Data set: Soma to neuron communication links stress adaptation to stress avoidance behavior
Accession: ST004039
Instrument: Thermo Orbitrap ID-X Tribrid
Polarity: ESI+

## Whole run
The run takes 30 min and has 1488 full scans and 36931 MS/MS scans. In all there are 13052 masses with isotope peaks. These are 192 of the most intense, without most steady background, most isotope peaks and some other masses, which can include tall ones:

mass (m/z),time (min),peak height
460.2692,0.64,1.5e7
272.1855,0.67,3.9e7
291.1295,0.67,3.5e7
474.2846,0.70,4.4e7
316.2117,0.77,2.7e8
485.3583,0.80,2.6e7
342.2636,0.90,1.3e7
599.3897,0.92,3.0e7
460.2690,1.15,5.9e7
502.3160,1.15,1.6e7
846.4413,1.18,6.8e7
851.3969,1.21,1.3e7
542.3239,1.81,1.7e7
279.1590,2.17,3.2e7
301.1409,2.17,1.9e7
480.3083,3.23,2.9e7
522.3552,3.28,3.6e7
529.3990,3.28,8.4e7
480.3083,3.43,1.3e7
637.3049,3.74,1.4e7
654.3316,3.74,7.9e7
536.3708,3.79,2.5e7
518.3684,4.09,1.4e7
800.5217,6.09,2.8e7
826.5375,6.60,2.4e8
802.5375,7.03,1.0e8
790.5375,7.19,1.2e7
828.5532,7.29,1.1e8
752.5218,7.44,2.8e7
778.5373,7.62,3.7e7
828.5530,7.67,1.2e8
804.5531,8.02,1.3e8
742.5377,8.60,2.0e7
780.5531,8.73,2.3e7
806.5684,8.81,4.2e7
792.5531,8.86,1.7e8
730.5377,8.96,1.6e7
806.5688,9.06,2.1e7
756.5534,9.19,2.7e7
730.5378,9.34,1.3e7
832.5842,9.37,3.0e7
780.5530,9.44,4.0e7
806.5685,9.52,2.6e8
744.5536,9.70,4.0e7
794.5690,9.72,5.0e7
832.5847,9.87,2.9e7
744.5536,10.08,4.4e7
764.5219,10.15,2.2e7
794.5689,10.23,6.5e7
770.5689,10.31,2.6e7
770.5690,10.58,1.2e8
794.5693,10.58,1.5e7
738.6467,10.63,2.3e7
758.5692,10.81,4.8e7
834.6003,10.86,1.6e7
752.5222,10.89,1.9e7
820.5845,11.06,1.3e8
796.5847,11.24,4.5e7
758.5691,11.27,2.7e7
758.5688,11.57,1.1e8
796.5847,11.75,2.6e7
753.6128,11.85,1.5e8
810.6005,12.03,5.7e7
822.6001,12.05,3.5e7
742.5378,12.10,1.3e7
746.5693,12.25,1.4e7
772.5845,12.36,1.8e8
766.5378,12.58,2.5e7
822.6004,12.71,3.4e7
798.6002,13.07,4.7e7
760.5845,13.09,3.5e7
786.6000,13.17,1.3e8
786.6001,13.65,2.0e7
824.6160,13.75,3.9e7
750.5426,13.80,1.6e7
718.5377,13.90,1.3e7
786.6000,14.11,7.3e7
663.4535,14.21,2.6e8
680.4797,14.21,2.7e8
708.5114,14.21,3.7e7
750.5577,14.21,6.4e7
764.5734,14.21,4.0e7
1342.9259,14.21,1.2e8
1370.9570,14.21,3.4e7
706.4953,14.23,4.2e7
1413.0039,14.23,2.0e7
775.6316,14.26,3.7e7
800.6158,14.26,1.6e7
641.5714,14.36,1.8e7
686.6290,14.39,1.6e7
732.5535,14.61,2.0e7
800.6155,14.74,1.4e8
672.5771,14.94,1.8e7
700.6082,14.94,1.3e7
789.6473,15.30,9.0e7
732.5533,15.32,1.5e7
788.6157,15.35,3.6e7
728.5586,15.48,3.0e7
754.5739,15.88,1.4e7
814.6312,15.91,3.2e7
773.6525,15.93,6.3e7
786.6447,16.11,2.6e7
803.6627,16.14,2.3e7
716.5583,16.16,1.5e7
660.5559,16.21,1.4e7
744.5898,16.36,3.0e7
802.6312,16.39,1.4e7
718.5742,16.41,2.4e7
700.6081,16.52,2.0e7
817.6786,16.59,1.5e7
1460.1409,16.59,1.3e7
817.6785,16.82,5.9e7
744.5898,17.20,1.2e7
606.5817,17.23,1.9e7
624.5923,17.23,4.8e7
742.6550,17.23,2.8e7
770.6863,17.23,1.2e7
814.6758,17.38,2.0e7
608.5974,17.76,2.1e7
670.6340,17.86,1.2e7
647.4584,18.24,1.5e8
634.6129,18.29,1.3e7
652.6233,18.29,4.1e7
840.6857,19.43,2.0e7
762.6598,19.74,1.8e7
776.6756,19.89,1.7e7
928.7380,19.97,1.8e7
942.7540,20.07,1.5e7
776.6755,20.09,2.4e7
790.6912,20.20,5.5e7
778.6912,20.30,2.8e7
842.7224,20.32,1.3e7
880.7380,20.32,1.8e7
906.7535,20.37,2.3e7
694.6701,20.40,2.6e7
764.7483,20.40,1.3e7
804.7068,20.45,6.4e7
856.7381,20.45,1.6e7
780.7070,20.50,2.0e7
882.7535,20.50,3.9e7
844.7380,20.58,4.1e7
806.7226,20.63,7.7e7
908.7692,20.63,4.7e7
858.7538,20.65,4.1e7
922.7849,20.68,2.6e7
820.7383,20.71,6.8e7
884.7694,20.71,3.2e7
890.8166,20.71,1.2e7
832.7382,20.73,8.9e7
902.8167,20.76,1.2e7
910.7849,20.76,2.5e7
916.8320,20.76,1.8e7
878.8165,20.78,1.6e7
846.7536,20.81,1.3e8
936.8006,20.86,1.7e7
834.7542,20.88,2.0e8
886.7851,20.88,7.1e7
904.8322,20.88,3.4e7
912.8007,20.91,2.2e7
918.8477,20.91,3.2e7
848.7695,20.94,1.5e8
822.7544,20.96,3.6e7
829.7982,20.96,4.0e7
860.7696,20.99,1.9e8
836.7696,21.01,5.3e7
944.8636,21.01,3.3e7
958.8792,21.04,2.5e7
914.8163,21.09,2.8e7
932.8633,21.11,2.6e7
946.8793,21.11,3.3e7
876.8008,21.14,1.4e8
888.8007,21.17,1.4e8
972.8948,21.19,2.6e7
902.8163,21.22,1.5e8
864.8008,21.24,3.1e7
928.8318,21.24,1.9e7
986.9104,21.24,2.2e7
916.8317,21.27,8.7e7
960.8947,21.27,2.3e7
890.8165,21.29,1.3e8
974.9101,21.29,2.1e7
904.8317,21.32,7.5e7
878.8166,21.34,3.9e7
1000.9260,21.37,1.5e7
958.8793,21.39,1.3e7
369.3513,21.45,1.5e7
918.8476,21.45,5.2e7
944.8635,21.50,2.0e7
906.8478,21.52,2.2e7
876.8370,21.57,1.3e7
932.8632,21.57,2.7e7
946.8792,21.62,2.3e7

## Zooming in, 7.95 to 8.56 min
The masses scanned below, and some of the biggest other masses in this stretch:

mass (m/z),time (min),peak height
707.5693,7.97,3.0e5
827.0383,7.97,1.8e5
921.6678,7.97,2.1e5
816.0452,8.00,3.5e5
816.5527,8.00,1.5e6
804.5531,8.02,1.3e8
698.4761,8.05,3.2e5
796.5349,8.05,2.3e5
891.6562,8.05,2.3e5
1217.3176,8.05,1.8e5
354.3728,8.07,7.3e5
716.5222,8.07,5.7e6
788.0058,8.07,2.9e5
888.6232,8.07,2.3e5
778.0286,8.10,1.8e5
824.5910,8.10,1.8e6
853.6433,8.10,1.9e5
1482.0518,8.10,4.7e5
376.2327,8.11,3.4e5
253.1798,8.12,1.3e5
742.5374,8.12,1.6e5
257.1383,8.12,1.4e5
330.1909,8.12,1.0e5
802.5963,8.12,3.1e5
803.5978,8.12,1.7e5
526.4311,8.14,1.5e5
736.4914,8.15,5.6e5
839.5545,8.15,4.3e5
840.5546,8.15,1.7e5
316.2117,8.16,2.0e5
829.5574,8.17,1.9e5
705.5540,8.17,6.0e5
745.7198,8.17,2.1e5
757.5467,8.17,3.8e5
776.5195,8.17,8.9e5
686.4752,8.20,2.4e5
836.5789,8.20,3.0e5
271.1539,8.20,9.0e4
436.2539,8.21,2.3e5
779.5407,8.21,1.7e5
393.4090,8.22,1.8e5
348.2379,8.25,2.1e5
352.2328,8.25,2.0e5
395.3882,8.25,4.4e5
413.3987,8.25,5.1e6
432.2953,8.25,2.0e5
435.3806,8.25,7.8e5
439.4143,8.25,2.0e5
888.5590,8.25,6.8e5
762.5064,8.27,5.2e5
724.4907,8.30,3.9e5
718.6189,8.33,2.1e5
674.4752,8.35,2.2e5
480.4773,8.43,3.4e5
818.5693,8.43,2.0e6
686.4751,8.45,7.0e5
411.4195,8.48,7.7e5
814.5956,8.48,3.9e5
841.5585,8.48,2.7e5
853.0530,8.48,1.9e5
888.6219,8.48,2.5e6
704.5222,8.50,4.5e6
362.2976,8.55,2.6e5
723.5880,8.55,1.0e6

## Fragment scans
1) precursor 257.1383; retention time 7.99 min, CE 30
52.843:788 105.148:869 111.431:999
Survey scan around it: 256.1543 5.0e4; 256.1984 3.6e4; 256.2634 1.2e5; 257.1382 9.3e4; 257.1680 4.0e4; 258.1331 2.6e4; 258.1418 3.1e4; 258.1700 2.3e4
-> Best ion formula, uncertain: C13H21O5+. This ion alone may not settle the call.

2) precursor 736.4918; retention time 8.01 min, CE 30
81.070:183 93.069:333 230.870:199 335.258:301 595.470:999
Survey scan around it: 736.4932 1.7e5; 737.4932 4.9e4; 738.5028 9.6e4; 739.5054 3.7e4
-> PE 36:6, C41H70NO8P, [M+H]+; phosphatidylethanolamine by its class-specific fragments.
Assigned peaks: 595.470 = C39H63O4+ loss of C2H8NO4P; 93.069 = C7H9+; 81.070 = C6H9+

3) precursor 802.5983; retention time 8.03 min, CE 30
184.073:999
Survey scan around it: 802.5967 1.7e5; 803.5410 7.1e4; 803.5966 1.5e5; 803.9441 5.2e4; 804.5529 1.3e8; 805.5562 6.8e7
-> Lipid PC 36:2;O (C44H84NO9P, [M+H]+); chains and positions are not fixed. Confidence 0.92.
Assigned peaks: 184.073 = C5H15NO4P+

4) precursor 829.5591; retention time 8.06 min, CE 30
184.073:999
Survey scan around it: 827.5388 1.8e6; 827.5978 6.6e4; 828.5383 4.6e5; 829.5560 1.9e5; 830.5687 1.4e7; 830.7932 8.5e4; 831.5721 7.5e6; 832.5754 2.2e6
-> Tentatively the lipid PC 40:9 (C48H78NO8P, [M+H]+). What was isolated is the M+1 isotope of that ion. Confidence 0.56.

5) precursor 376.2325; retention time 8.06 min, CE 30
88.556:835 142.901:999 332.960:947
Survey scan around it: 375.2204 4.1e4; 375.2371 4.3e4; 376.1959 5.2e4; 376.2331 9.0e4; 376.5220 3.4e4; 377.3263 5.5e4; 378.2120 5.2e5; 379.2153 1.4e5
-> Best ion formula, uncertain: C18H34NO7+. This scan alone may not settle the call. Much of the strong signal is not assigned to this ion.

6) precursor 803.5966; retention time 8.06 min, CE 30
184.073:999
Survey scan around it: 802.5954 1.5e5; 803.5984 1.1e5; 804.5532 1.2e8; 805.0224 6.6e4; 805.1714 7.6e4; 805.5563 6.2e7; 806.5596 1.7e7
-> Likely the lipid PC 36:2;O (C44H84NO9P, [M+H]+). What was isolated is the M+1 isotope of that ion. Confidence 0.77.

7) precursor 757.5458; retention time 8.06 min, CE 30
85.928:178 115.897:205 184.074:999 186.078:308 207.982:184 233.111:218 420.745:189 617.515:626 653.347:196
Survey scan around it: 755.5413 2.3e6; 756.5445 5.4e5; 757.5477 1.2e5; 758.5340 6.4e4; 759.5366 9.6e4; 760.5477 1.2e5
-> Best ion formula, uncertain: C41H78N2O8P+. This ion alone may not settle the call. Confidence 0.52.
Assigned peaks: 184.074 = C5H15NO4P+

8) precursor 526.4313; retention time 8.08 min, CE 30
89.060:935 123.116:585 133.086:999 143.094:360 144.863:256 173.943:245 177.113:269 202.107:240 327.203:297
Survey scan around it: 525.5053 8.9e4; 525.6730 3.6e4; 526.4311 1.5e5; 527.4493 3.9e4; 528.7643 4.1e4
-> Composition C27H60NO8+; not identified further. Confidence 0.99. Likely class: Organooxygen compounds.
Assigned peaks: 202.107 = C9H16NO4+; 123.116 = C9H15+

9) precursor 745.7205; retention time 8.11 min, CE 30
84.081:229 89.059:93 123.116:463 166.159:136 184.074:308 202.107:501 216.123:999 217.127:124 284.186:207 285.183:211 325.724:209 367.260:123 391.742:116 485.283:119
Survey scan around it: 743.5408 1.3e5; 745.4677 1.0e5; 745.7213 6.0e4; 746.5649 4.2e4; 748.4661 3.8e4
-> By mass alone: 166.159 C11H20N+, 123.116 C9H15+, 89.059 C4H9O2+, 84.081 C5H10N+. Possible markers: 84.081 (lysine or pipecolate immonium). The spectrum may be mixed.

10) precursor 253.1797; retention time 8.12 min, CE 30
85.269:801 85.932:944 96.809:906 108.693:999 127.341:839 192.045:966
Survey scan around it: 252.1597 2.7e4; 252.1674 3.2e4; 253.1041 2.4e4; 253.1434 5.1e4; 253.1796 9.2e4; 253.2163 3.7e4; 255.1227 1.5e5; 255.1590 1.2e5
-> Composition C15H25O3+; not identified further. This scan alone may not settle the call. Much of the strong signal is not assigned to this ion. The spectrum may be mixed.

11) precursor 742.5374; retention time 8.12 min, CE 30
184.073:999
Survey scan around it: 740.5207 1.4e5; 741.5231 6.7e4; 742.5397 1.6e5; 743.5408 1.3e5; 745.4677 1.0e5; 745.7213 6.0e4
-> Composition C41H77NO8P+; not identified further. Confidence 0.98.
Assigned peaks: 184.073 = C5H15NO4P+

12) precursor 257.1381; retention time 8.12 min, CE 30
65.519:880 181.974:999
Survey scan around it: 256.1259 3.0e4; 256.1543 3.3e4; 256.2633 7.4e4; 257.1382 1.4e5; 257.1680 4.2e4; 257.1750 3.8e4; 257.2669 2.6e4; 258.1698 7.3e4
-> Best ion formula, uncertain: C13H21O5+. This ion alone may not settle the call. Much of the strong signal is not assigned to this ion.

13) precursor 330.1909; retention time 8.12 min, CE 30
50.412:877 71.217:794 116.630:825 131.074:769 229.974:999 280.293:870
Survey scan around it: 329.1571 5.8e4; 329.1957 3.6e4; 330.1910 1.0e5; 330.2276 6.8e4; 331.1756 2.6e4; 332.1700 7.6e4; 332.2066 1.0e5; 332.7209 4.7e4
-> Best ion formula, uncertain: C16H28NO6+. This scan alone may not settle the call. Much of the strong signal is not assigned to this ion.

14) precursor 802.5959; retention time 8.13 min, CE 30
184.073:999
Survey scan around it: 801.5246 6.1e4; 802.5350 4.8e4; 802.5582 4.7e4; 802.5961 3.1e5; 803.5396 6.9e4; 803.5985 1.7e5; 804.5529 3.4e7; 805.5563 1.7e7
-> Lipid PC 36:2;O (C44H84NO9P, [M+H]+); chains and positions are not fixed. Confidence 0.92.
Assigned peaks: 184.073 = C5H15NO4P+

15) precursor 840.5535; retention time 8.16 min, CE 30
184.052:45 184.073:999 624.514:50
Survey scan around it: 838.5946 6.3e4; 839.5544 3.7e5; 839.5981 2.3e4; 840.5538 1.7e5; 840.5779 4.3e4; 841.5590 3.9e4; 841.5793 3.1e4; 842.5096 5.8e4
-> Level 4: C49H79NO8P+.
Assigned peaks: 624.514 = C44H66NO+; 184.073 = C5H15NO4P+

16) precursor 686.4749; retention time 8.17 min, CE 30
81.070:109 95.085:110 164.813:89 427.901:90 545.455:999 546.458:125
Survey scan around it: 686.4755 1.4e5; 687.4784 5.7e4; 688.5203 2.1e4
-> Fragments are those of a phosphatidylethanolamine. Mass fits PE 32:3, C37H68NO8P, as [M+H]+.
Assigned peaks: 545.455 = C35H61O4+ loss of C2H8NO4P; 95.085 = C7H11+; 81.070 = C6H9+

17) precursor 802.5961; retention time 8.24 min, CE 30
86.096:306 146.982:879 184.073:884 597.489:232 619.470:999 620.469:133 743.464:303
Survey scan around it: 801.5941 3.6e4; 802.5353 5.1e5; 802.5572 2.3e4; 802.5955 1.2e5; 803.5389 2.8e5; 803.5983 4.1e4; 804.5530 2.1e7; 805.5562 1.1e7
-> Likely the lipid PC 36:2;O (C44H84NO9P, [M+H]+). This scan alone may not settle the call. Confidence 0.87. The spectrum may be mixed.
Assigned peaks: 619.470 = C34H68O7P+ loss of C10H17NO2; 184.073 = C5H15NO4P+; 86.096 = C5H12N+

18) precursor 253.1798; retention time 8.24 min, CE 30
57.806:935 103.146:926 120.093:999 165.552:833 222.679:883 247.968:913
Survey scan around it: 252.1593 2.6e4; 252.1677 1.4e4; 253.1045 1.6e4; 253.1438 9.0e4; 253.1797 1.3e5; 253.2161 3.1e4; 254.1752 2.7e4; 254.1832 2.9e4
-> Best ion formula, uncertain: C15H25O3+. This scan alone may not settle the call. Much of the strong signal is not assigned to this ion. The spectrum may be mixed.

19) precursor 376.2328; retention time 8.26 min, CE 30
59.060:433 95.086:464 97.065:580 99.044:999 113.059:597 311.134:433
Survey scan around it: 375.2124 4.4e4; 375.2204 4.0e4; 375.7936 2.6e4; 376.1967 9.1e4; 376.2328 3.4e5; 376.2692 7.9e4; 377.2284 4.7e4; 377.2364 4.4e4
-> Best ion formula, uncertain: C18H34NO7+. This scan alone may not settle the call. Confidence 0.85.
Assigned peaks: 113.059 = C6H9O2+; 99.044 = C5H7O2+; 97.065 = C6H9O+; 95.086 = C7H11+

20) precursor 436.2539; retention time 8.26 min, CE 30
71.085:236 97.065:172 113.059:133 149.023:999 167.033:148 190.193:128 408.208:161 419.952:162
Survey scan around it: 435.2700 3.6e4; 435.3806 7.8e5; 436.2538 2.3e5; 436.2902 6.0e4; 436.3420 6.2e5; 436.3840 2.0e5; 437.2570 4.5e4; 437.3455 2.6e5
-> By mass alone: 97.065 C6H9O+, 71.085 C5H11+. The spectrum may be mixed.

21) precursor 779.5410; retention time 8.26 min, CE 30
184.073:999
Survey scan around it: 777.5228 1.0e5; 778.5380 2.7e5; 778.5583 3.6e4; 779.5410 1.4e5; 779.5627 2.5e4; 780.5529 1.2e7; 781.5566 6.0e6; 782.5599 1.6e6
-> Likely the lipid PC 36:6 (C44H76NO8P, [M+H]+). What was isolated is the M+1 isotope of that ion. Confidence 0.82.

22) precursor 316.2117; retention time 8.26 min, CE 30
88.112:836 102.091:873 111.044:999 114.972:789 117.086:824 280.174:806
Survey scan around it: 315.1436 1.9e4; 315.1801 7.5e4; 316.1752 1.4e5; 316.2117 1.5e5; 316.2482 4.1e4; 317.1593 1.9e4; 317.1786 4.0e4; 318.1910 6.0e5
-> Best ion formula, uncertain: C16H30NO5+. Confidence 0.62. The spectrum may be mixed.
Assigned peaks: 111.044 = C6H7O2+; 102.091 = C5H12NO+; 88.112 = C5H14N+

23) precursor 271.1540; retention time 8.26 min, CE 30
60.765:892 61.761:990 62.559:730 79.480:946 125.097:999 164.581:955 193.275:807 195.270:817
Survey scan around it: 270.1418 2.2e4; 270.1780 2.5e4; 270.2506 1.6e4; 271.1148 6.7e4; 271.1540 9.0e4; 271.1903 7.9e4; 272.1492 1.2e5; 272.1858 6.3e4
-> Composition C14H23O5+; not identified further. This ion alone may not settle the call. Much of the strong signal is not assigned to this ion. The spectrum may be mixed.

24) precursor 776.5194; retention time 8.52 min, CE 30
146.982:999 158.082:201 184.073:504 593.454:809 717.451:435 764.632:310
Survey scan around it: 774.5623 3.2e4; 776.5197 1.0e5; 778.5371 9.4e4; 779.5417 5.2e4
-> Best ion formula, uncertain: C44H75NO8P+. This scan alone may not settle the call.

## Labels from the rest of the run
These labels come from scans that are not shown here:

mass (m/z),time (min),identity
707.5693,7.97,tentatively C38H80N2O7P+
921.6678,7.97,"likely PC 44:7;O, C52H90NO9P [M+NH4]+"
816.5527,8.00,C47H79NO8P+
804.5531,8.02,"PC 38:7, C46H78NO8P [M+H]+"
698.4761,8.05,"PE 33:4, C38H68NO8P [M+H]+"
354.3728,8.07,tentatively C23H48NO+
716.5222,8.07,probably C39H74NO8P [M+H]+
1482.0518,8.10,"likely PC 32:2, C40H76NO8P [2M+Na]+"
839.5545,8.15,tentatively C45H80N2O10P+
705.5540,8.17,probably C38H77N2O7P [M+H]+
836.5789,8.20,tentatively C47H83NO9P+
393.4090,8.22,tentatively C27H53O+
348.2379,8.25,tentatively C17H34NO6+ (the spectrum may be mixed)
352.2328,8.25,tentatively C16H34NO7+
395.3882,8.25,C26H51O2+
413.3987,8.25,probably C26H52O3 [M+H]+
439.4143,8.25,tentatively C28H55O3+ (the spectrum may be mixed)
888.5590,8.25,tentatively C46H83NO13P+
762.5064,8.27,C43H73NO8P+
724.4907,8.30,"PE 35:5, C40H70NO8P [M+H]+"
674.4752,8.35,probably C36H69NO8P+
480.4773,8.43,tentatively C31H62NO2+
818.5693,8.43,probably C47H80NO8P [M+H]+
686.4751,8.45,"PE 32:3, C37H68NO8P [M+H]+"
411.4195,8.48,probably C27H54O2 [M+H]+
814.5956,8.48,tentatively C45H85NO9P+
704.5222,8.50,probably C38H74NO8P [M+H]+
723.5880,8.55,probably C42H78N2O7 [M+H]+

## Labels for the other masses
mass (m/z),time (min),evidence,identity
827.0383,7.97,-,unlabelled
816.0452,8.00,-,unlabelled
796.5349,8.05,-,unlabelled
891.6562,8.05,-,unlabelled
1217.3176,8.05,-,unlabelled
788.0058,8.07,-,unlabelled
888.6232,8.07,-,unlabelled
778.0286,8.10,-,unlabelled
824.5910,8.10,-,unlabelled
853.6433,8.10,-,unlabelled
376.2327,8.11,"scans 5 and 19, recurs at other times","tentatively C18H34NO7+ (the spectrum may be mixed) (perhaps background, or a peak's tail)"
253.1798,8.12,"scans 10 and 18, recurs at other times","probably C15H25O3+ (the spectrum may be mixed) (perhaps background, or a peak's tail)"
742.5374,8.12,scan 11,C41H77NO8P+
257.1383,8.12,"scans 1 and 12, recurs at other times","tentatively C13H21O5+ (perhaps background, or a peak's tail)"
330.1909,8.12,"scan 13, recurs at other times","tentatively C16H28NO6+ (the spectrum may be mixed) (perhaps background, or a peak's tail)"
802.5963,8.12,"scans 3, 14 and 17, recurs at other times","PC 36:2;O, C44H84NO9P [M+H]+ (perhaps background, or a peak's tail)"
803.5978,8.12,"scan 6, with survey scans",probably an isotope peak of 802.5963
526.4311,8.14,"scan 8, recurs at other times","C27H60NO8+ (perhaps background, or a peak's tail)"
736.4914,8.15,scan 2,"PE 36:6, C41H70NO8P [M+H]+"
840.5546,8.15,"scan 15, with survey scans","probably an isotope peak of 839.5545, and not the ion that its scan alone suggests"
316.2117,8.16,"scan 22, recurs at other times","tentatively C16H30NO5+ (the spectrum may be mixed) (perhaps background, or a peak's tail)"
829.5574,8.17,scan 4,perhaps an isotope peak of C48H79NO8P+
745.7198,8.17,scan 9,unlabelled
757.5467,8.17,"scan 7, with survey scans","probably an isotope peak of 754.5375, and not the ion that its scan alone suggests"
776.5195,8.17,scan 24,tentatively C44H75NO8P+
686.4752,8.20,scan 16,"PE 32:3, C37H68NO8P [M+H]+"
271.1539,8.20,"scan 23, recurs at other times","probably C14H23O5+ (the spectrum may be mixed) (perhaps background, or a peak's tail)"
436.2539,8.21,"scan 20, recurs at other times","unlabelled (perhaps background, or a peak's tail)"
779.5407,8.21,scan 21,perhaps an isotope peak of C44H77NO8P+
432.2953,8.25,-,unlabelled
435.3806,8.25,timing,probably [M+Na]+ of the molecule that gives 413.3987 (C26H52O3)
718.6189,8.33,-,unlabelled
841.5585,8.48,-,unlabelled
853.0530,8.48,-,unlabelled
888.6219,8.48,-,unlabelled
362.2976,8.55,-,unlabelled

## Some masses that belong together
- At 8.25 min, 2 masses probably come from one molecule, C26H52O3: 413.3987 [M+H]+ and 435.3806 [M+Na]+.